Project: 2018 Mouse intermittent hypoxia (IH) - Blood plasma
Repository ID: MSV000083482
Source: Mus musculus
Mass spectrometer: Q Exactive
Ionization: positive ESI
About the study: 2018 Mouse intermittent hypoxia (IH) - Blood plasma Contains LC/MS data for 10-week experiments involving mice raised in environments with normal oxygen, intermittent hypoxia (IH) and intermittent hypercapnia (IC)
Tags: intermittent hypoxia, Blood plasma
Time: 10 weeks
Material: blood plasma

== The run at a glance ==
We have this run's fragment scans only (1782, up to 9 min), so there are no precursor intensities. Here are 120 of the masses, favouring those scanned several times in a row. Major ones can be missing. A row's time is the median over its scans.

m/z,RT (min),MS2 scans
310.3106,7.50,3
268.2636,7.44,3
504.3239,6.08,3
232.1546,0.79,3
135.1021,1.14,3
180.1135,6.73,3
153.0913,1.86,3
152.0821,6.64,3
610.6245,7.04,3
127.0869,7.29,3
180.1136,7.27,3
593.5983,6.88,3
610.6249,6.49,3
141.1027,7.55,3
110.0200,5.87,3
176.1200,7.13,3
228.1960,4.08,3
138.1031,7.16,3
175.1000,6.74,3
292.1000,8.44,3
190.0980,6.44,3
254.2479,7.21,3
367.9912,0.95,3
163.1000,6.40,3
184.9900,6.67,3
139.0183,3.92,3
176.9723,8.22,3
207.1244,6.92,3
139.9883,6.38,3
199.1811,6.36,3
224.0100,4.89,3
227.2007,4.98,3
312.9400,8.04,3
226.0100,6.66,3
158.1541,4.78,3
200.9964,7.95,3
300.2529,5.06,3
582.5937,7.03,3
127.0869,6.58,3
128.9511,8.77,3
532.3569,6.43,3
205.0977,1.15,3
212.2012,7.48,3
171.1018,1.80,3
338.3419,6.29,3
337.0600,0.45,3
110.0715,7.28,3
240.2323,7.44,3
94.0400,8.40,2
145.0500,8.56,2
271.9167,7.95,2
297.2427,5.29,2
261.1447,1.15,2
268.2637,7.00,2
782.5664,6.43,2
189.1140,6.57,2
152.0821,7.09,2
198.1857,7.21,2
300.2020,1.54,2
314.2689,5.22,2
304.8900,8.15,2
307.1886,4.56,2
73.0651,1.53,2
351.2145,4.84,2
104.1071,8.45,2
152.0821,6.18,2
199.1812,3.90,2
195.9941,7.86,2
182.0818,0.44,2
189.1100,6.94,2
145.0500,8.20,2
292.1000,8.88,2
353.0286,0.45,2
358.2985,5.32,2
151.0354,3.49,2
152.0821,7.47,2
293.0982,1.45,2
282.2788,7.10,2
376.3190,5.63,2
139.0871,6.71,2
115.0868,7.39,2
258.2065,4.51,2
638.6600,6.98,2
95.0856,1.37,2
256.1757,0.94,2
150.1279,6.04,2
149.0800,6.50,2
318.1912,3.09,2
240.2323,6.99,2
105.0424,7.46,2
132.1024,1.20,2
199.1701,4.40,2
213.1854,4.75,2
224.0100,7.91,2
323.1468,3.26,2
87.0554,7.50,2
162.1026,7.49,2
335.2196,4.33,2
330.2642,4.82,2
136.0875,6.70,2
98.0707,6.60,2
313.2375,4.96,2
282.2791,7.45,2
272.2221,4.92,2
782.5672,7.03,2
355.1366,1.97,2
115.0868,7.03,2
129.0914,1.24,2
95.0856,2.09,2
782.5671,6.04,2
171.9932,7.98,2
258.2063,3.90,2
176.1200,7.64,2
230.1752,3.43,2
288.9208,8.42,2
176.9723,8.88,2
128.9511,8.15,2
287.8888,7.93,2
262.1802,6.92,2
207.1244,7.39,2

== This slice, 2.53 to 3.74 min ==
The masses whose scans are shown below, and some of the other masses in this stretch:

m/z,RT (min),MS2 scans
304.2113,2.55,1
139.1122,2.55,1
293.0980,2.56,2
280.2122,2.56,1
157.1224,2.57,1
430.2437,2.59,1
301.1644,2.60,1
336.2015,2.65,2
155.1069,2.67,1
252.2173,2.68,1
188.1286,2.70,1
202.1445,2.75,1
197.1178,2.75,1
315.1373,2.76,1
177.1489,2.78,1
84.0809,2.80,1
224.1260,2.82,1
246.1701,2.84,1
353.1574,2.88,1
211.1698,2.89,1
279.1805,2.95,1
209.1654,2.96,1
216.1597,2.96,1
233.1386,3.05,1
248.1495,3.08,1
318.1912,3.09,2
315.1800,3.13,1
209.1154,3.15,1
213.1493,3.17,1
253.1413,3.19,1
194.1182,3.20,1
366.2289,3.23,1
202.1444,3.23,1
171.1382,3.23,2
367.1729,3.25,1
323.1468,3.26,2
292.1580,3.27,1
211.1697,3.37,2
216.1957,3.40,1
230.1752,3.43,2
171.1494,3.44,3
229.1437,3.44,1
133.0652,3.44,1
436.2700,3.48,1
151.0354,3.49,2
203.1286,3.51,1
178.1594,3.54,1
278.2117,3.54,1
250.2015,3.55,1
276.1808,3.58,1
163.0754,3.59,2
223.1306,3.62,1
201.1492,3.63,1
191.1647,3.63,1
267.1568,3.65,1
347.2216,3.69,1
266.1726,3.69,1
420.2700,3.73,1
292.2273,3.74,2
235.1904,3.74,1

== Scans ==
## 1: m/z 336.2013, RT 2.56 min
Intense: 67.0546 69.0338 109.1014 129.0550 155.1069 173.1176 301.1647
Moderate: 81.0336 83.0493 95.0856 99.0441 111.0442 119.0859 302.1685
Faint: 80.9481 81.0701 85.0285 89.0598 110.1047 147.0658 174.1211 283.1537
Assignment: Ion C15H30NO7+, likely [M+NH4]+ of C15H26O7; structure open.
Peak assignments: m/z 67.0546 C5H7+; m/z 69.0338 C4H5O+; m/z 81.0336 C5H5O+; m/z 81.0701 C6H9+; m/z 83.0493 C5H7O+; m/z 85.0285 C4H5O2+; m/z 89.0598 C4H9O2+; m/z 95.0856 C7H11+; m/z 99.0441 C5H7O2+; m/z 109.1014 C8H13+; m/z 111.0442 C6H7O2+; m/z 119.0859 C9H11+; m/z 129.0550 C6H9O3+; m/z 147.0658 C6H11O4+; m/z 155.1069 C9H15O2+; m/z 173.1176 C9H17O3+; m/z 283.1537 C15H23O5+; m/z 301.1647 C15H25O6+

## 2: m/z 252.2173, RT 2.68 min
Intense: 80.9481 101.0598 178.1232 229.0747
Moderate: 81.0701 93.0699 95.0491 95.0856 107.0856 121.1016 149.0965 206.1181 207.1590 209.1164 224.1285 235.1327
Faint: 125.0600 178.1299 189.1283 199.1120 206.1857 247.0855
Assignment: Mass differences fit C2H7N to 207.1590.

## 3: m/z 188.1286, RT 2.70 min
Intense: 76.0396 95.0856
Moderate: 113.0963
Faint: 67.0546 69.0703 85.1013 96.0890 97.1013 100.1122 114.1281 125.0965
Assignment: Ion C9H18NO3+, likely [M+H]+ of C9H17NO3; structure open.
Peak assignments: m/z 76.0396 C2H6NO2+; m/z 85.1013 C6H13+; m/z 95.0856 C7H11+; m/z 97.1013 C7H13+; m/z 100.1122 C6H14N+; m/z 113.0963 C7H13O+; m/z 125.0965 C8H13O+
Ranked candidates for C9H17NO3 [M+H]+: N-Heptanoylglycine, CCCCCCC(=O)NCC(=O)O (0.47); 4-methylhexanoylglycine, CCC(C)CCC(=O)NCC(=O)O (0.14); CC(C)CCCC(=O)NCC(=O)O (in silico) (0.04); not listed (0.35)

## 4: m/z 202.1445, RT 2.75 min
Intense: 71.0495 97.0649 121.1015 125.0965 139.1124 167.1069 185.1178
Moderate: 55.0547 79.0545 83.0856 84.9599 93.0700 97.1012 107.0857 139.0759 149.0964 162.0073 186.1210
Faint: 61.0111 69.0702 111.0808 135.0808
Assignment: Ion C10H20NO3+, likely [M+NH4]+ of C10H16O3; structure open.
Peak assignments: m/z 55.0547 C4H7+; m/z 69.0702 C5H9+; m/z 71.0495 C4H7O+; m/z 79.0545 C6H7+; m/z 83.0856 C6H11+; m/z 93.0700 C7H9+; m/z 97.0649 C6H9O+; m/z 97.1012 C7H13+; m/z 107.0857 C8H11+; m/z 111.0808 C7H11O+; m/z 121.1015 C9H13+; m/z 125.0965 C8H13O+; m/z 135.0808 C9H11O+; m/z 139.0759 C8H11O2+; m/z 139.1124 C9H15O+; m/z 149.0964 C10H13O+; m/z 167.1069 C10H15O2+; m/z 185.1178 C10H17O3+

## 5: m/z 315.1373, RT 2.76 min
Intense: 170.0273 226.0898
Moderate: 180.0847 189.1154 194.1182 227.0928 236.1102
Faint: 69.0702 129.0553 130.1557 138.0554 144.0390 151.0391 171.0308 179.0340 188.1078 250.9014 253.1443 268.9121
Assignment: Ranked ion formulas (unconfirmed): C14H23N2O4S+ 0.43.

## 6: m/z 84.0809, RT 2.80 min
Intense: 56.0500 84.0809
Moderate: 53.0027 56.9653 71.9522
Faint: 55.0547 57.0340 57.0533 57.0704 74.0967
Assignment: Composition C5H10N+; not identified further.
Peak assignments: m/z 55.0547 C4H7+; m/z 56.0500 C3H6N+; m/z 57.0704 C4H9+; m/z 84.0809 C5H10N+ precursor
Ranked candidates for C5H11NO [M+H-H2O]+: N-Butylformamide, CCCCNC=O (0.09); Pentanamide, CCCCC(N)=O (0.05); N-Isobutylformamide, CC(C)CNC=O (0.03); Diethylformamide, CCN(C=O)CC (0.03); not listed (0.80)

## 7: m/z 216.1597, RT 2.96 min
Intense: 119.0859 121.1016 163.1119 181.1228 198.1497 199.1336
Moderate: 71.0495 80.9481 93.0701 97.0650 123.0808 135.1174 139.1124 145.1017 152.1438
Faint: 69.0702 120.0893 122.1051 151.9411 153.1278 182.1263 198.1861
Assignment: Composition C11H22NO3+; not identified further.
Peak assignments: m/z 69.0702 C5H9+; m/z 71.0495 C4H7O+; m/z 93.0701 C7H9+; m/z 97.0650 C6H9O+; m/z 119.0859 C9H11+; m/z 121.1016 C9H13+; m/z 123.0808 C8H11O+; m/z 135.1174 C10H15+; m/z 139.1124 C9H15O+; m/z 145.1017 C11H13+; m/z 152.1438 C10H18N+; m/z 153.1278 C10H17O+; m/z 163.1119 C11H15O+; m/z 181.1228 C11H17O2+; m/z 198.1497 C11H20NO2+; m/z 199.1336 C11H19O3+

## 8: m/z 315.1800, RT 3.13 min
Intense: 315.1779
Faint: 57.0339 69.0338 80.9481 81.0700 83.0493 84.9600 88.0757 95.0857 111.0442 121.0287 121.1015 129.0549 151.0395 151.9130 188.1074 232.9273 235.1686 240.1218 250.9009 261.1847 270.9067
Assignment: Fragments with one fitting formula: 129.0549 C6H9O3+, 121.1015 C9H13+, 111.0442 C6H7O2+, 95.0857 C7H11+, 88.0757 C4H10NO+, 83.0493 C5H7O+, 81.0700 C6H9+, 69.0338 C4H5O+, 57.0339 C3H5O+.

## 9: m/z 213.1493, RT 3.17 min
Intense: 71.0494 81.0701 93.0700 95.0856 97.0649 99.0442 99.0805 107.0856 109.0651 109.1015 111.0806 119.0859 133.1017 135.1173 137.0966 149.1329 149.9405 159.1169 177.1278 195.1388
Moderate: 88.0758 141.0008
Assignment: Composition C12H21O3+; not identified further.
Peak assignments: m/z 71.0494 C4H7O+; m/z 81.0701 C6H9+; m/z 93.0700 C7H9+; m/z 95.0856 C7H11+; m/z 97.0649 C6H9O+; m/z 99.0442 C5H7O2+; m/z 99.0805 C6H11O+; m/z 107.0856 C8H11+; m/z 109.0651 C7H9O+; m/z 109.1015 C8H13+; m/z 111.0806 C7H11O+; m/z 119.0859 C9H11+; m/z 133.1017 C10H13+; m/z 135.1173 C10H15+; m/z 137.0966 C9H13O+; m/z 149.1329 C11H17+; m/z 159.1169 C12H15+; m/z 177.1278 C12H17O+; m/z 195.1388 C12H19O2+

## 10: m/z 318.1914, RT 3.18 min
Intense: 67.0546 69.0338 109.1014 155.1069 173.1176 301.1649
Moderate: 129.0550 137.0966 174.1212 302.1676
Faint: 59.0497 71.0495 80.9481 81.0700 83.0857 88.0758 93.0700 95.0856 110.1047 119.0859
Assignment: Composition C15H28NO6+; not identified further.
Peak assignments: m/z 67.0546 C5H7+; m/z 69.0338 C4H5O+; m/z 71.0495 C4H7O+; m/z 95.0856 C7H11+; m/z 109.1014 C8H13+; m/z 119.0859 C9H11+; m/z 129.0550 C6H9O3+; m/z 137.0966 C9H13O+; m/z 155.1069 C9H15O2+; m/z 173.1176 C9H17O3+; m/z 301.1649 C15H25O6+

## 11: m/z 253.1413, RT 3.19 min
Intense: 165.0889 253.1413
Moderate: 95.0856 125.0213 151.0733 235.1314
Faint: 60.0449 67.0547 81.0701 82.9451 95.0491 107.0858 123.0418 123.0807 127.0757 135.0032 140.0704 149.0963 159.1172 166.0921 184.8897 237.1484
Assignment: Best ion formula, uncertain: C12H22NaO4+.
Peak assignments: m/z 81.0701 C6H9+; m/z 95.0491 C6H7O+; m/z 95.0856 C7H11+; m/z 107.0858 C8H11+; m/z 123.0418 C5H8NaO2+; m/z 125.0213 C4H6NaO3+; m/z 127.0757 C7H11O2+; m/z 149.0963 C10H13O+; m/z 151.0733 C7H12NaO2+; m/z 159.1172 C12H15+; m/z 165.0889 C8H14NaO2+; m/z 235.1314 C12H20NaO3+; m/z 253.1413 C12H22NaO4+ precursor

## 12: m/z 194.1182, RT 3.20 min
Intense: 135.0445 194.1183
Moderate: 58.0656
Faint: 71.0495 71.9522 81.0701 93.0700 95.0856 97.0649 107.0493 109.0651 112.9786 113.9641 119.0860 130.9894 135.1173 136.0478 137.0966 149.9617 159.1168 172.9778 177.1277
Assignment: Composition C11H16NO2+; not identified further.
Peak assignments: m/z 58.0656 C3H8N+; m/z 71.0495 C4H7O+; m/z 81.0701 C6H9+; m/z 93.0700 C7H9+; m/z 95.0856 C7H11+; m/z 107.0493 C7H7O+; m/z 109.0651 C7H9O+; m/z 119.0860 C9H11+; m/z 135.0445 C8H7O2+; m/z 135.1173 C10H15+; m/z 137.0966 C9H13O+; m/z 194.1183 C11H16NO2+ precursor

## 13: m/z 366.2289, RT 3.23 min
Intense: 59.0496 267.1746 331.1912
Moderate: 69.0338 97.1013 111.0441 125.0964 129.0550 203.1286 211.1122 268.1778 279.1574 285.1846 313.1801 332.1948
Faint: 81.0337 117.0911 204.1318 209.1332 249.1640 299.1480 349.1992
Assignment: Best ion formula, uncertain: C20H32NO5+.
Peak assignments: m/z 59.0496 C3H7O+; m/z 69.0338 C4H5O+; m/z 81.0337 C5H5O+; m/z 97.1013 C7H13+; m/z 111.0441 C6H7O2+; m/z 117.0911 C6H13O2+; m/z 125.0964 C8H13O+; m/z 129.0550 C6H9O3+; m/z 203.1286 C10H19O4+; m/z 249.1640 C19H21+; m/z 267.1746 C19H23O+; m/z 285.1846 C19H25O2+; m/z 313.1801 C20H25O3+; m/z 331.1912 C20H27O4+

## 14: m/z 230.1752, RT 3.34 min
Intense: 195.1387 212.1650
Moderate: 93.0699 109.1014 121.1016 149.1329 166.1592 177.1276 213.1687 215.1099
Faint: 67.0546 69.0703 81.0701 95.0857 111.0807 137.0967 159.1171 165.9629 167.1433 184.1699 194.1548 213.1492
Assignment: Ion C12H24NO3+, likely [M+H]+ of C12H23NO3; structure open. Class: Fatty Acyls.
Peak assignments: m/z 67.0546 C5H7+; m/z 69.0703 C5H9+; m/z 81.0701 C6H9+; m/z 93.0699 C7H9+; m/z 95.0857 C7H11+; m/z 109.1014 C8H13+; m/z 111.0807 C7H11O+; m/z 121.1016 C9H13+; m/z 137.0967 C9H13O+; m/z 149.1329 C11H17+; m/z 159.1171 C12H15+; m/z 166.1592 C11H20N+; m/z 167.1433 C11H19O+; m/z 177.1276 C12H17O+; m/z 184.1699 C11H22NO+; m/z 194.1548 C12H20NO+; m/z 195.1387 C12H19O2+; m/z 212.1650 C12H22NO2+; m/z 213.1492 C12H21O3+
Ranked candidates for C12H23NO3 [M+H]+: 12-amino-12-oxododecanoic acid, NC(=O)CCCCCCCCCCC(=O)O (in silico) (0.21); not listed (0.79)

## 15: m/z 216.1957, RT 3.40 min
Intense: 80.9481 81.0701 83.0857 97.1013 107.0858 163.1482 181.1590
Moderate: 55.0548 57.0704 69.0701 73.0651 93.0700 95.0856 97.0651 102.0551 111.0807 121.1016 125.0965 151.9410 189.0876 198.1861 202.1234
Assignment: Composition C12H26NO2+; not identified further.
Peak assignments: m/z 55.0548 C4H7+; m/z 57.0704 C4H9+; m/z 69.0701 C5H9+; m/z 73.0651 C4H9O+; m/z 81.0701 C6H9+; m/z 83.0857 C6H11+; m/z 93.0700 C7H9+; m/z 95.0856 C7H11+; m/z 97.0651 C6H9O+; m/z 97.1013 C7H13+; m/z 102.0551 C4H8NO2+; m/z 107.0858 C8H11+; m/z 111.0807 C7H11O+; m/z 121.1016 C9H13+; m/z 163.1482 C12H19+; m/z 181.1590 C12H21O+; m/z 198.1861 C12H24NO+

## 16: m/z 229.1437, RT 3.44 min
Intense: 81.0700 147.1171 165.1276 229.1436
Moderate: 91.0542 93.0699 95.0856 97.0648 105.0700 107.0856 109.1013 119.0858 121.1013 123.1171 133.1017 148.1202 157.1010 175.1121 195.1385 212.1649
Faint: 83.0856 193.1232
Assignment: [M+H]+ of C12H20O4. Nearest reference: FA 12:2;O2; the fit is partial. The places of the oxygens and of any double bond are not determined.
Peak assignments: m/z 81.0700 C6H9+; m/z 83.0856 C6H11+; m/z 91.0542 C7H7+; m/z 93.0699 C7H9+; m/z 95.0856 C7H11+; m/z 97.0648 C6H9O+; m/z 105.0700 C8H9+; m/z 107.0856 C8H11+; m/z 109.1013 C8H13+; m/z 119.0858 C9H11+; m/z 121.1013 C9H13+; m/z 123.1171 C9H15+; m/z 133.1017 C10H13+; m/z 147.1171 C11H15+; m/z 157.1010 C12H13+; m/z 165.1276 C11H17O+; m/z 175.1121 C12H15O+; m/z 193.1232 C12H17O2+; m/z 229.1436 C12H21O4+ precursor

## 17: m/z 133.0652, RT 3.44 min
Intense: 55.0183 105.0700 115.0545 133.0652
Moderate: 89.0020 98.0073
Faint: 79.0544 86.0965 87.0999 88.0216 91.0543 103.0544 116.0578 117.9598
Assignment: C9H8O, [M+H]+: cinnamaldehyde or an isomer (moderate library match). O=CC=Cc1ccccc1.
Peak assignments: m/z 55.0183 C3H3O+; m/z 79.0544 C6H7+; m/z 91.0543 C7H7+; m/z 103.0544 C8H7+; m/z 105.0700 C8H9+; m/z 115.0545 C9H7+; m/z 133.0652 C9H9O+ precursor

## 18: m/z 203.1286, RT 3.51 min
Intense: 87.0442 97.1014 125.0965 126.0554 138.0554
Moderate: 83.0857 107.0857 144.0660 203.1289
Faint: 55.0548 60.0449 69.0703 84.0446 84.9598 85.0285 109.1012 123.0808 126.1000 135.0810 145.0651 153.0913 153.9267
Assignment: Ion C10H19O4+, likely [M+H]+ of C10H18O4; structure open.
Peak assignments: m/z 55.0548 C4H7+; m/z 69.0703 C5H9+; m/z 83.0857 C6H11+; m/z 85.0285 C4H5O2+; m/z 87.0442 C4H7O2+; m/z 97.1014 C7H13+; m/z 107.0857 C8H11+; m/z 109.1012 C8H13+; m/z 123.0808 C8H11O+; m/z 125.0965 C8H13O+; m/z 135.0810 C9H11O+; m/z 153.0913 C9H13O2+; m/z 203.1289 C10H19O4+ precursor

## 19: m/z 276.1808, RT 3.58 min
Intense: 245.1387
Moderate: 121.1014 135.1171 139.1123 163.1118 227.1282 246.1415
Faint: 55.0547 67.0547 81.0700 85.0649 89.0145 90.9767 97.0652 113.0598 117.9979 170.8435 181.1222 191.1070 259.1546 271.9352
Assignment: Ion C13H26NO5+, likely [M+NH4]+ of C13H22O5; structure open.
Peak assignments: m/z 67.0547 C5H7+; m/z 81.0700 C6H9+; m/z 121.1014 C9H13+; m/z 135.1171 C10H15+; m/z 139.1123 C9H15O+; m/z 163.1118 C11H15O+; m/z 181.1222 C11H17O2+; m/z 191.1070 C12H15O2+; m/z 227.1282 C12H19O4+; m/z 245.1387 C12H21O5+; m/z 259.1546 C13H23O5+

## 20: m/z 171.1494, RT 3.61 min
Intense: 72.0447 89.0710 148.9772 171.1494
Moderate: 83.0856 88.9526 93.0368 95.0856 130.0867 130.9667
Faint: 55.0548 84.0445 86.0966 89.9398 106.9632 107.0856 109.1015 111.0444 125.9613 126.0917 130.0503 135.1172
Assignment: Composition C9H19N2O+; not identified further.
Peak assignments: m/z 55.0548 C4H7+; m/z 72.0447 C3H6NO+; m/z 83.0856 C6H11+; m/z 84.0445 C4H6NO+; m/z 86.0966 C5H12N+; m/z 89.0710 C3H9N2O+; m/z 95.0856 C7H11+; m/z 107.0856 C8H11+; m/z 109.1015 C8H13+; m/z 126.0917 C7H12NO+; m/z 171.1494 C9H19N2O+ precursor
Ranked candidates for C9H18N2O [M+H]+: 3-Cyclohexyl-1,1-dimethylurea, CN(C)C(=O)NC1CCCCC1 (0.37); not listed (0.63)

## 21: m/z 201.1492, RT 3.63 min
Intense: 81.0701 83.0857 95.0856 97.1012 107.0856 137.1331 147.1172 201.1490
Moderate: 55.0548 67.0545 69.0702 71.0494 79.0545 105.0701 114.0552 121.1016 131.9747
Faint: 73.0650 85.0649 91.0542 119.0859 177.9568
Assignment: Ion C11H21O3+, likely [M+H]+ of C11H20O3; structure open.
Peak assignments: m/z 55.0548 C4H7+; m/z 67.0545 C5H7+; m/z 69.0702 C5H9+; m/z 71.0494 C4H7O+; m/z 73.0650 C4H9O+; m/z 79.0545 C6H7+; m/z 81.0701 C6H9+; m/z 83.0857 C6H11+; m/z 85.0649 C5H9O+; m/z 91.0542 C7H7+; m/z 95.0856 C7H11+; m/z 97.1012 C7H13+; m/z 105.0701 C8H9+; m/z 107.0856 C8H11+; m/z 119.0859 C9H11+; m/z 121.1016 C9H13+; m/z 137.1331 C10H17+; m/z 147.1172 C11H15+; m/z 201.1490 C11H21O3+ precursor

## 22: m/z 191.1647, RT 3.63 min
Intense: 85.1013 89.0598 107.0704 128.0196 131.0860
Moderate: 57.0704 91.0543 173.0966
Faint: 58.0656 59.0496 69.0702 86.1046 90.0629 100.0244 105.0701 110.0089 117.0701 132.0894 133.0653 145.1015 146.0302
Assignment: Ion C10H23O3+, likely [M+H]+ of C10H22O3; structure open. Class: Organooxygen compounds.
Peak assignments: m/z 57.0704 C4H9+; m/z 59.0496 C3H7O+; m/z 69.0702 C5H9+; m/z 85.1013 C6H13+; m/z 89.0598 C4H9O2+; m/z 107.0704 C4H11O3+
Ranked candidates for C10H22O3 [M+H]+: 2-[2-(4-methylpentoxy)ethoxy]ethanol, CC(C)CCCOCCOCCO (0.07); 2-[2-(Hexyloxy)ethoxy]ethanol, CCCCCCOCCOCCO (0.06); not listed (0.87)

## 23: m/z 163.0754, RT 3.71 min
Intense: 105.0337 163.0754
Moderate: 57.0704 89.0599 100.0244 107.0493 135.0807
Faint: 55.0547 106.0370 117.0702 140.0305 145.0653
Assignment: Composition C10H11O2+; not identified further.
Peak assignments: m/z 55.0547 C4H7+; m/z 105.0337 C7H5O+; m/z 107.0493 C7H7O+; m/z 117.0702 C9H9+; m/z 135.0807 C9H11O+; m/z 145.0653 C10H9O+; m/z 163.0754 C10H11O2+ precursor

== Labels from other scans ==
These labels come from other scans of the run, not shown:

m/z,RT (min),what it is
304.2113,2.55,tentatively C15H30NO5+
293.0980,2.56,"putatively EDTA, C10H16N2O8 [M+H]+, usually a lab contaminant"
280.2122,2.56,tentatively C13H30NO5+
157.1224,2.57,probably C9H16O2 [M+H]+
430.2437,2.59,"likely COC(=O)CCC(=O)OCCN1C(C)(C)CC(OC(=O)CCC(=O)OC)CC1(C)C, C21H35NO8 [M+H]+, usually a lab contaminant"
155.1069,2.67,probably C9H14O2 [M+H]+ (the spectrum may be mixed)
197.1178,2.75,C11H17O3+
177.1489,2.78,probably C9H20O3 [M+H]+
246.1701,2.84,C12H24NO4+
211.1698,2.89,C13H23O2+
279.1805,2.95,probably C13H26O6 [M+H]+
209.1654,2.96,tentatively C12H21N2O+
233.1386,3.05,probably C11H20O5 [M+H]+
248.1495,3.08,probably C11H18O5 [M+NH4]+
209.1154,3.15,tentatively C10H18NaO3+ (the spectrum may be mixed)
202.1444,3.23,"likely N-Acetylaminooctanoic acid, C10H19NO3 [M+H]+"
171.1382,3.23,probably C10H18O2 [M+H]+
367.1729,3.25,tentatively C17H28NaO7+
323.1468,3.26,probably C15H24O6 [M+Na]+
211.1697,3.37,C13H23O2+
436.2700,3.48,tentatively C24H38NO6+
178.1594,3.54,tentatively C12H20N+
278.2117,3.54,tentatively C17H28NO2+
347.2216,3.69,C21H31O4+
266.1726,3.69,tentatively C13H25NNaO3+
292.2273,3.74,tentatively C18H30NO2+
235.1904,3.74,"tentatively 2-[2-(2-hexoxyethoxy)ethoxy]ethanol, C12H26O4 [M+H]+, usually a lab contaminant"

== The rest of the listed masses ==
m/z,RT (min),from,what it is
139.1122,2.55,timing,probably [M+H-H2O]+ of the molecule that gives 157.1224 (C9H16O2)
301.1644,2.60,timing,probably [M+H-H2O]+ of the molecule that gives 336.2015 (C15H26O7)
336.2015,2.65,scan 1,probably C15H26O7 [M+NH4]+
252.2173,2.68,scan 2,unknown
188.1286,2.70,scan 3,probably C9H17NO3 [M+H]+
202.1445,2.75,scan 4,probably C10H16O3 [M+NH4]+
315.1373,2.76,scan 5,unknown
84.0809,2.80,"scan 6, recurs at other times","C5H10N+ (perhaps background, or a peak's tail)"
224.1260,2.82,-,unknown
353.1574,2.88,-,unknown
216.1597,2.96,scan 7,C11H22NO3+
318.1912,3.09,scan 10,C15H28NO6+
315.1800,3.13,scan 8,unknown
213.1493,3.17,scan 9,C12H21O3+
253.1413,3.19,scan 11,tentatively C12H22NaO4+
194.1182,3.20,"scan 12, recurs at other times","C11H16NO2+ (perhaps background, or a peak's tail)"
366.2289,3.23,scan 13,tentatively C20H32NO5+
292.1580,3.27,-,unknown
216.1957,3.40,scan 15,C12H26NO2+
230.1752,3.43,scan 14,probably C12H23NO3 [M+H]+
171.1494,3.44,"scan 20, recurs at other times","C9H19N2O+ (perhaps background, or a peak's tail)"
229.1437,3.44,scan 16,"tentatively FA 12:2;O2 or an isomer, C12H20O4 [M+H]+"
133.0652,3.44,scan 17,"tentatively cinnamaldehyde or an isomer, C9H8O [M+H]+"
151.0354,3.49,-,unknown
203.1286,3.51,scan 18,probably C10H18O4 [M+H]+
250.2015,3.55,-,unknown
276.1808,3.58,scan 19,probably C13H22O5 [M+NH4]+
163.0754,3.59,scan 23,C10H11O2+
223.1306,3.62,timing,probably [M+Na]+ of the molecule that gives 201.1492 (C11H20O3)
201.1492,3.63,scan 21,probably C11H20O3 [M+H]+
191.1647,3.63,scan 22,probably C10H22O3 [M+H]+
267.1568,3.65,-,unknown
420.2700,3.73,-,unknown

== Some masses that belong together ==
- At 2.57 min, 2 masses probably come from one molecule, C9H16O2: 157.1224 [M+H]+ and 139.1122 [M+H-H2O]+.
- At 2.65 min, 2 masses probably come from one molecule, C15H26O7: 336.2015 [M+NH4]+ and 301.1644 [M+H-H2O]+.
- At 3.63 min, 2 masses probably come from one molecule, C11H20O3: 201.1492 [M+H]+ and 223.1306 [M+Na]+.